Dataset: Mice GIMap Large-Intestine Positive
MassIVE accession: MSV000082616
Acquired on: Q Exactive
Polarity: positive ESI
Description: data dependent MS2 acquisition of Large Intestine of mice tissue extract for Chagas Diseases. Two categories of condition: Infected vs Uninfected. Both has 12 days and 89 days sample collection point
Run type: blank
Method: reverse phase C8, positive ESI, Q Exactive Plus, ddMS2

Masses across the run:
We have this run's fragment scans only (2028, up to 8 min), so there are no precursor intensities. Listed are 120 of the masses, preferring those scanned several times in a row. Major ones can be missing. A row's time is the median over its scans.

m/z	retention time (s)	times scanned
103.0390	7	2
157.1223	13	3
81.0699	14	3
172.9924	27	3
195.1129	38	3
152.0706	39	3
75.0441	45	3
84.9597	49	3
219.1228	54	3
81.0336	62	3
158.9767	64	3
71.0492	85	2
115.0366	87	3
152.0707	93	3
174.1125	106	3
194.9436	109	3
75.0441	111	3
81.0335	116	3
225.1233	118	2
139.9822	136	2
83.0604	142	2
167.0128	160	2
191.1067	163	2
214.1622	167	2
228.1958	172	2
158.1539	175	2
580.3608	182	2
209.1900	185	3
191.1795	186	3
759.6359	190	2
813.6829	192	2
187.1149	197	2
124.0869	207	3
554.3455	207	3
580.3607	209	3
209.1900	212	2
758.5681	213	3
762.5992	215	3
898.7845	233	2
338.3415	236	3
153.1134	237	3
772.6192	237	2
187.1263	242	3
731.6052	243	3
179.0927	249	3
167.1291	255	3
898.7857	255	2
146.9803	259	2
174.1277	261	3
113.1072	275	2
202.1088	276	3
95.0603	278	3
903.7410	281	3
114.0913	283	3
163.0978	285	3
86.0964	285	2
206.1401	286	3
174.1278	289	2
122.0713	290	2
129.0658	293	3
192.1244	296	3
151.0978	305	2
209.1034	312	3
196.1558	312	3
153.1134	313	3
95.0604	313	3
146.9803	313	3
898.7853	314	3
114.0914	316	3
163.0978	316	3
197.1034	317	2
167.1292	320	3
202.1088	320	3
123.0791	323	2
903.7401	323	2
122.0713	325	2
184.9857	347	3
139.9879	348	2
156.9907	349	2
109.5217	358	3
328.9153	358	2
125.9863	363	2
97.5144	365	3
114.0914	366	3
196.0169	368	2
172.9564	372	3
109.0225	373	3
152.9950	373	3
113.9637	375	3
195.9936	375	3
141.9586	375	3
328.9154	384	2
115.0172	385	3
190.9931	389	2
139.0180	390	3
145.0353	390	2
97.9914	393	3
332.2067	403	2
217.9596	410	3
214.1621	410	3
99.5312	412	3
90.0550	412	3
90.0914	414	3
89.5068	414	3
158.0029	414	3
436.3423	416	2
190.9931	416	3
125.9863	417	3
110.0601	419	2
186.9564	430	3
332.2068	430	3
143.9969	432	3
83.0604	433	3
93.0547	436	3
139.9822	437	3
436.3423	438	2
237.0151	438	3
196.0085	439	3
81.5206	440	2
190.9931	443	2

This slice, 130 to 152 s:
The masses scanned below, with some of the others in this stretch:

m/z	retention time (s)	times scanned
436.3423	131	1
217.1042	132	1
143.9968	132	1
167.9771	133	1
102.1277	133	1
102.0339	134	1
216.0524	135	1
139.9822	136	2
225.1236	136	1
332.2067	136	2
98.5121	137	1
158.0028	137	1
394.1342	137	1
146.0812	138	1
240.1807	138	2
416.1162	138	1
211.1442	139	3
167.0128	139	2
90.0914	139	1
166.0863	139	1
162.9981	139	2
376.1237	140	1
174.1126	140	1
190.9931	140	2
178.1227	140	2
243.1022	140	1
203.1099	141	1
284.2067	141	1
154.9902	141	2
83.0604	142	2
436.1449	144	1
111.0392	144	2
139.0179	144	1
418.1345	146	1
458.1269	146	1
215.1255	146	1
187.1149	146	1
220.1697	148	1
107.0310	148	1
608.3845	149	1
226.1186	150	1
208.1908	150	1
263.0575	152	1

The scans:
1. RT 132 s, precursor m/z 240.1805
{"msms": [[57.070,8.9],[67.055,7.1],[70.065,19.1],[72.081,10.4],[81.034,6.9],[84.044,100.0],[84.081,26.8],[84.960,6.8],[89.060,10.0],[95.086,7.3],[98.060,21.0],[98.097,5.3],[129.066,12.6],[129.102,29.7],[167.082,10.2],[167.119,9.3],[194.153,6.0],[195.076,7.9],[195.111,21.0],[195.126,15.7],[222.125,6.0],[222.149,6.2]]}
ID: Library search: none. No confident formula. Small ions: 129.102 C6H13N2O+.

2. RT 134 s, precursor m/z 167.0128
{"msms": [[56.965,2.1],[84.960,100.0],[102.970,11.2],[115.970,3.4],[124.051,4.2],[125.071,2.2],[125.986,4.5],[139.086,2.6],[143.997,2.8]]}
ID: Reads as inorganic or metal-containing ion. Confidence 0.80.

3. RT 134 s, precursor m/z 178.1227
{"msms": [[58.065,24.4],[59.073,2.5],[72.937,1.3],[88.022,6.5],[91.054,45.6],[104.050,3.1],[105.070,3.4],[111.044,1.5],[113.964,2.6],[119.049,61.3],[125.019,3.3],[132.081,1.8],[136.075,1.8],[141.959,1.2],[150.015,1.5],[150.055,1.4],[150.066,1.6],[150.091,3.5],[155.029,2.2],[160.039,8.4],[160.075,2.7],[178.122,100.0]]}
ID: Ion formula C11H16NO+; adduct and structure open. Confidence 1.00.
Ranked candidates for C11H16NO [M]+: trimethyl(phenacyl)azanium, C[N+](C)(C)CC(=O)c1ccccc1 (0.51); not listed (0.49)
Peaks: 178.122 C11H16NO+ precursor; 150.091 C9H12NO+; 119.049 C8H7O+; 105.070 C8H9+; 104.050 C7H6N+; 91.054 C7H7+; 58.065 C3H8N+

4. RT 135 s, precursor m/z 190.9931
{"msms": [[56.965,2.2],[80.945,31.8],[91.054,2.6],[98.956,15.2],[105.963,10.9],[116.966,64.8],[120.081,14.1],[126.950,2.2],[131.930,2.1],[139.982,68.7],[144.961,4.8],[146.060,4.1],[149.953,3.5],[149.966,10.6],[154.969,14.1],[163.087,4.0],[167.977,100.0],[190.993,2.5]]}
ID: Reads as inorganic or metal-containing ion. Confidence 0.80.

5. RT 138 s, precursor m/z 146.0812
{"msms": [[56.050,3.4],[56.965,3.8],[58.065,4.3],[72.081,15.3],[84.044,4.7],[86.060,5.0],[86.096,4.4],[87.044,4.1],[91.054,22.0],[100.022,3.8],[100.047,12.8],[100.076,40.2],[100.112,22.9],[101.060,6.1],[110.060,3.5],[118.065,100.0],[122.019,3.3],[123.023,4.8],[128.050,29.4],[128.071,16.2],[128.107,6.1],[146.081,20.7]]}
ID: Ion formula C6H12NO3+; adduct and structure open. This scan alone may not settle the call.

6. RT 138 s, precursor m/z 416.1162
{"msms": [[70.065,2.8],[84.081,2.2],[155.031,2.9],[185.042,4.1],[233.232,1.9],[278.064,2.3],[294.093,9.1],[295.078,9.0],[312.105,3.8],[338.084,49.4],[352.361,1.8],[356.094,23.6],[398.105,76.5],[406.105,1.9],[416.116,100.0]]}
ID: Likely formula C15H23NO11 ([M+Na]+, ion C15H23NNaO11+). Confidence 0.95.
Ranked candidates for C15H23NO11 [M+Na]+: CC(=O)NC1C(O)CC(O)(C(=O)O)OC1C(O)C(COC(C)=O)OC(C)=O (0.14); CC(=O)NC1C(O)CC(O)(C(=O)O)OC1C(OC(C)=O)C(O)COC(C)=O (0.10); not listed (0.76)
Peaks: 416.116 C15H23NNaO11+ precursor; 398.105 C15H21NNaO10+; 356.094 C13H19NNaO9+; 338.084 C13H17NNaO8+; 312.105 C12H19NNaO7+; 295.078 C12H16NaO7+; 185.042 C6H10NaO5+

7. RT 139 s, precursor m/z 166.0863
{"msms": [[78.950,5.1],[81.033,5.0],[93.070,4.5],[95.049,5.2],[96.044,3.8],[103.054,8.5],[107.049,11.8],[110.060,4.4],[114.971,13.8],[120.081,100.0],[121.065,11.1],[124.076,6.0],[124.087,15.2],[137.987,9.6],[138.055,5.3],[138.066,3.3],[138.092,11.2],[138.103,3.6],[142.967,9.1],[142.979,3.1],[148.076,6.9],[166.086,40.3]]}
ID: Likely formula C9H11NO2 ([M+H]+, ion C9H12NO2+). Confidence 0.86.
Ranked candidates: Phenylalanine, NC(Cc1ccccc1)C(=O)O as [M+H]+ (0.07); Cinnamic acid, O=C(O)C=Cc1ccccc1 as [M+NH4]+ (0.07); not listed (0.86)
Peaks: 166.086 C9H12NO2+ precursor; 148.076 C9H10NO+; 138.092 C8H12NO+; 138.055 C7H8NO2+; 124.076 C7H10NO+; 121.065 C8H9O+; 120.081 C8H10N+; 110.060 C6H8NO+; 107.049 C7H7O+; 103.054 C8H7+; 95.049 C6H7O+; 93.070 C7H9+; 81.033 C5H5O+

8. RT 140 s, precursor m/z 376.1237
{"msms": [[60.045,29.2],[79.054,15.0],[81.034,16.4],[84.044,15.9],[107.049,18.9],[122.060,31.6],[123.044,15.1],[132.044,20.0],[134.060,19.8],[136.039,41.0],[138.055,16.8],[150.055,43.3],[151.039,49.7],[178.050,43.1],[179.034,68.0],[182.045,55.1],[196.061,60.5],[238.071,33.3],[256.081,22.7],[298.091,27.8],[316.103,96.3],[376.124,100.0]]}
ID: Ion formula C15H22NO10+; adduct and structure open. Confidence 1.00.
Peaks: 376.124 C15H22NO10+ precursor; 316.103 C13H18NO8+; 298.091 C13H16NO7+; 256.081 C11H14NO6+; 238.071 C11H12NO5+; 196.061 C9H10NO4+; 182.045 C8H8NO4+; 179.034 C9H7O4+; 178.050 C9H8NO3+; 151.039 C8H7O3+; 150.055 C8H8NO2+; 138.055 C7H8NO2+; 136.039 C7H6NO2+; 134.060 C8H8NO+; 132.044 C8H6NO+; 123.044 C7H7O2+; 122.060 C7H8NO+; 107.049 C7H7O+; 84.044 C4H6NO+; 81.034 C5H5O+; 79.054 C6H7+; 60.045 C2H6NO+

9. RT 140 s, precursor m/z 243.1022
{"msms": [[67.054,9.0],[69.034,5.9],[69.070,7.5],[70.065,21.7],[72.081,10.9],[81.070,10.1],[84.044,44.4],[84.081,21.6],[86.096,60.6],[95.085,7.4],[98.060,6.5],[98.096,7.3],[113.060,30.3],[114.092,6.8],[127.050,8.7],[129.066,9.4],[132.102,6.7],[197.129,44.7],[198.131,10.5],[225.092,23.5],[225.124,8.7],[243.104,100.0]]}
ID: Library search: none. No confident formula. Losses from the precursor: H2O to 225.092. Small ions: 132.102 C6H14NO2+, 114.092 C6H12NO+, 98.096 C6H12N+, 98.060 C5H8NO+, 95.085 C7H11+, 86.096 C5H12N+, 84.081 C5H10N+, 84.044 C4H6NO+, 81.070 C6H9+, 72.081 C4H10N+, 70.065 C4H8N+, 69.070 C5H9+, 69.034 C4H5O+, 67.054 C5H7+.

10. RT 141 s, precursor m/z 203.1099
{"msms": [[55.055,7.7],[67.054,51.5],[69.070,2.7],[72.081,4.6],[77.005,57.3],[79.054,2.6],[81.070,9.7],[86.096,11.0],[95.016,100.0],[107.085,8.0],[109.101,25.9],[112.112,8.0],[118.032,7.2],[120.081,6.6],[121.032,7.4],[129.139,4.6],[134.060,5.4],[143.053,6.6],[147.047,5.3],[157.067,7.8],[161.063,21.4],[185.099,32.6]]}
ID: Level 4: C10H19O2S+.
Peaks: 185.099 C10H17OS+; 161.063 C7H13O2S+; 147.047 C6H11O2S+; 143.053 C7H11OS+; 121.032 C4H9O2S+; 109.101 C8H13+; 107.085 C8H11+; 95.016 C2H7O2S+; 81.070 C6H9+; 77.005 C2H5OS+; 67.054 C5H7+; 55.055 C4H7+

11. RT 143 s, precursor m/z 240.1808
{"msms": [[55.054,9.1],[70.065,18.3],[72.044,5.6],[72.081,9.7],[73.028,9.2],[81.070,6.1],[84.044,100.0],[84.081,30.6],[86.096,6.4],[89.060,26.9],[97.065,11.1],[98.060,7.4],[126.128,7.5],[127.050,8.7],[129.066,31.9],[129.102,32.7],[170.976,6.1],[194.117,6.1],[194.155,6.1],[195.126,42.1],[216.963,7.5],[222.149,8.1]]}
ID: Best ion formula, uncertain: C10H26NO5+. This spectrum alone may not be enough to confirm it. Confidence 0.74.
Peaks: 97.065 C6H9O+; 89.060 C4H9O2+; 81.070 C6H9+; 73.028 C3H5O2+; 55.054 C4H7+

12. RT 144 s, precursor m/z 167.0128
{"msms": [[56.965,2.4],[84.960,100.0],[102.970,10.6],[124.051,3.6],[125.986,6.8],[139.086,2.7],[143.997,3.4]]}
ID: Reads as inorganic or metal-containing ion. Confidence 0.80.

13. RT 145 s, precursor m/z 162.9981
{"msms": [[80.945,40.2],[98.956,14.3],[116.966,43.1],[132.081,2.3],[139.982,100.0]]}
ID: Reads as inorganic or metal-containing ion. Confidence 0.80.

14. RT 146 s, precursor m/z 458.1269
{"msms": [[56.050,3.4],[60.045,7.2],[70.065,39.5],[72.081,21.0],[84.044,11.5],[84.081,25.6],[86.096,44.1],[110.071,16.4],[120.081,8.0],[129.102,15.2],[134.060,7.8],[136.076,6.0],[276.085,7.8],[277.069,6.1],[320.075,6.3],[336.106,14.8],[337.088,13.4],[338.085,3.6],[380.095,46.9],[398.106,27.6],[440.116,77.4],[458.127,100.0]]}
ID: Likely formula C17H25NO12 ([M+Na]+, ion C17H25NNaO12+). Another ion of the same compound would help confirm this. Confidence 0.87.
Peaks: 458.127 C17H25NNaO12+ precursor; 440.116 C17H23NNaO11+; 398.106 C15H21NNaO10+; 380.095 C15H19NNaO9+; 338.085 C13H17NNaO8+; 336.106 C14H19NNaO7+; 320.075 C13H15NNaO7+; 277.069 C12H14NaO6+; 276.085 C12H15NNaO5+; 136.076 C8H10NO+; 134.060 C8H8NO+; 120.081 C8H10N+; 86.096 C5H12N+; 84.081 C5H10N+; 84.044 C4H6NO+; 72.081 C4H10N+; 70.065 C4H8N+; 60.045 C2H6NO+; 56.050 C3H6N+

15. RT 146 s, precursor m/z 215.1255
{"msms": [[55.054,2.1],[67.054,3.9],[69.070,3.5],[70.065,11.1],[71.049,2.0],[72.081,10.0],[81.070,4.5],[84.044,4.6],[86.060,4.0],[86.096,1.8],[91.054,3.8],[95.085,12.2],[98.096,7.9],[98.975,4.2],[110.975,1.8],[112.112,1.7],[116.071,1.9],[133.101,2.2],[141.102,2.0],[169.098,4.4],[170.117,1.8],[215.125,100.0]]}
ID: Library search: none. No confident formula. Small ions: 170.117 C9H16NO2+, 169.098 C8H13N2O2+, 141.102 C7H13N2O+, 112.112 C7H14N+, 98.096 C6H12N+, 86.096 C5H12N+, 72.081 C4H10N+, 70.065 C4H8N+.

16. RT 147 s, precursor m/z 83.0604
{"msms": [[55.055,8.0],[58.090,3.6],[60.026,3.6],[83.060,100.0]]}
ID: Ion formula C4H7N2+; adduct and structure open.

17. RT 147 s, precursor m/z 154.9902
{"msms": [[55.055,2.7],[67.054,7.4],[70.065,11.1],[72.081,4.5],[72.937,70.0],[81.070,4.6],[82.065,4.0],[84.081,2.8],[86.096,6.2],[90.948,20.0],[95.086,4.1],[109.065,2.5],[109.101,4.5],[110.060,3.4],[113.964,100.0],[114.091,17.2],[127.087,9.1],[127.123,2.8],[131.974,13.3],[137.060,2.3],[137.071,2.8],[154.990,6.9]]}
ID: Reads as iron adduct ion (FeC4H7N2O+). Confidence 0.96.

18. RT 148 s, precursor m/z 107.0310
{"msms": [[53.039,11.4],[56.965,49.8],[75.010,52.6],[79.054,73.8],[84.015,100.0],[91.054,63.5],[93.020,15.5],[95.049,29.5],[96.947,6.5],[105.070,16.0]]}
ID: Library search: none. No confident formula.

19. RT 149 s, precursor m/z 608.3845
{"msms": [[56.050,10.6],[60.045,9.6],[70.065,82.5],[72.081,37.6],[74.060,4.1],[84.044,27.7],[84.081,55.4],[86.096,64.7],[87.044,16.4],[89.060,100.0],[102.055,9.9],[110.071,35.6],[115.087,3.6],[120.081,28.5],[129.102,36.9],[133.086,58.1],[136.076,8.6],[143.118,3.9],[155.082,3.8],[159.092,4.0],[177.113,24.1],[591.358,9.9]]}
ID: Best ion formula, uncertain: C26H58NO14+. Confidence 0.78.
Peaks: 591.358 C26H55O14+; 177.113 C8H17O4+; 133.086 C6H13O3+; 89.060 C4H9O2+; 87.044 C4H7O2+

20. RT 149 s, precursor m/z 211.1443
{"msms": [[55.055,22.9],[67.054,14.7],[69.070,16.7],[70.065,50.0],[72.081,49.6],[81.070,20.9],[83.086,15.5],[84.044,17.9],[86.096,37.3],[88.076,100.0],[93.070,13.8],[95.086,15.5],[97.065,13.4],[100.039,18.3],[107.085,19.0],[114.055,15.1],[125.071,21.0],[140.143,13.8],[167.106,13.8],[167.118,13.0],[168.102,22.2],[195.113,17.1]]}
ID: Best ion formula, uncertain: C11H19N2O2+. Confidence 0.86.
Peaks: 195.113 C10H15N2O2+; 168.102 C9H14NO2+; 167.118 C9H15N2O+; 167.106 C10H15O2+; 140.143 C9H18N+; 125.071 C6H9N2O+; 114.055 C5H8NO2+; 107.085 C8H11+; 100.039 C4H6NO2+; 97.065 C6H9O+; 95.086 C7H11+; 93.070 C7H9+; 88.076 C4H10NO+; 86.096 C5H12N+; 84.044 C4H6NO+; 83.086 C6H11+; 81.070 C6H9+; 72.081 C4H10N+; 70.065 C4H8N+; 69.070 C5H9+; 67.054 C5H7+; 55.055 C4H7+

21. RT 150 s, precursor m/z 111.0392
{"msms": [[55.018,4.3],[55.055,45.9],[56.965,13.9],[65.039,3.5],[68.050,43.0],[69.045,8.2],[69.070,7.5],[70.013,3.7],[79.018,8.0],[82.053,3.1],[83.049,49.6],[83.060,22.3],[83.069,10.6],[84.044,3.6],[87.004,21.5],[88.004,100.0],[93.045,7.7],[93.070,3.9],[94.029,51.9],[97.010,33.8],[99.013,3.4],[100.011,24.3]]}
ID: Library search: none. No confident formula.

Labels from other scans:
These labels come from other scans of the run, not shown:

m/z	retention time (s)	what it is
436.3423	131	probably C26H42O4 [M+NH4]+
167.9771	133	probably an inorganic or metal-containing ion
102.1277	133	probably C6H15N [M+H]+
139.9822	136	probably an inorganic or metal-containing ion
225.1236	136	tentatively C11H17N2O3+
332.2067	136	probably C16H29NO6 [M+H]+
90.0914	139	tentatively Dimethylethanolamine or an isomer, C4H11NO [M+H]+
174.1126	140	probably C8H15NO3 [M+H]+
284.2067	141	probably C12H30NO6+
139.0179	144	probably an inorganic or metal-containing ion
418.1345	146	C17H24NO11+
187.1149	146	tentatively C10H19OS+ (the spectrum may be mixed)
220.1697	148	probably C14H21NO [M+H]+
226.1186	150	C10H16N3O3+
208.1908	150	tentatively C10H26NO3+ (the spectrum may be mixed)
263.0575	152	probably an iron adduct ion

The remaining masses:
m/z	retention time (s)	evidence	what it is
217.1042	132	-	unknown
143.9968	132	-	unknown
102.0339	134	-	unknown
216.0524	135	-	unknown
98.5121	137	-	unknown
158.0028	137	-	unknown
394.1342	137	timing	probably [M+H]+ of the molecule that gives 416.1162 (C15H23NO11)
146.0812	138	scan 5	probably C6H12NO3+
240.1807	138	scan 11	tentatively C10H26NO5+
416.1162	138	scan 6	probably C15H23NO11 [M+Na]+
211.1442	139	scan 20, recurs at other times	tentatively C11H19N2O2+ (perhaps background, or a peak's tail)
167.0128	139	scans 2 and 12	probably an inorganic or metal-containing ion
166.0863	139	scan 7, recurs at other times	probably C9H11NO2 [M+H]+ (perhaps background, or a peak's tail)
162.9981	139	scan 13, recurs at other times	probably an inorganic or metal-containing ion (perhaps background, or a peak's tail)
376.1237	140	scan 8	C15H22NO10+
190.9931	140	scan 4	probably an inorganic or metal-containing ion
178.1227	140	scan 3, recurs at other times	C11H16NO+ (perhaps background, or a peak's tail)
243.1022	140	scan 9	unknown
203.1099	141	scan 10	C10H19O2S+
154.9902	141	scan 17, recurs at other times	probably an iron adduct ion (perhaps background, or a peak's tail)
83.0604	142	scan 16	probably C4H7N2+
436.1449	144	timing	probably [M+H]+ of the molecule that gives 458.1269 (C17H25NO12)
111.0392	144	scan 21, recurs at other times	unknown (perhaps background, or a peak's tail)
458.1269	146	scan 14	probably C17H25NO12 [M+Na]+
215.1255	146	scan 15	unknown
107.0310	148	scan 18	unknown
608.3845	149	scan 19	tentatively C26H58NO14+

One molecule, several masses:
- At 138 s, 2 masses probably come from one molecule, C15H23NO11: 416.1162 [M+Na]+ and 394.1342 [M+H]+.
- At 146 s, 2 masses probably come from one molecule, C17H25NO12: 458.1269 [M+Na]+ and 436.1449 [M+H]+.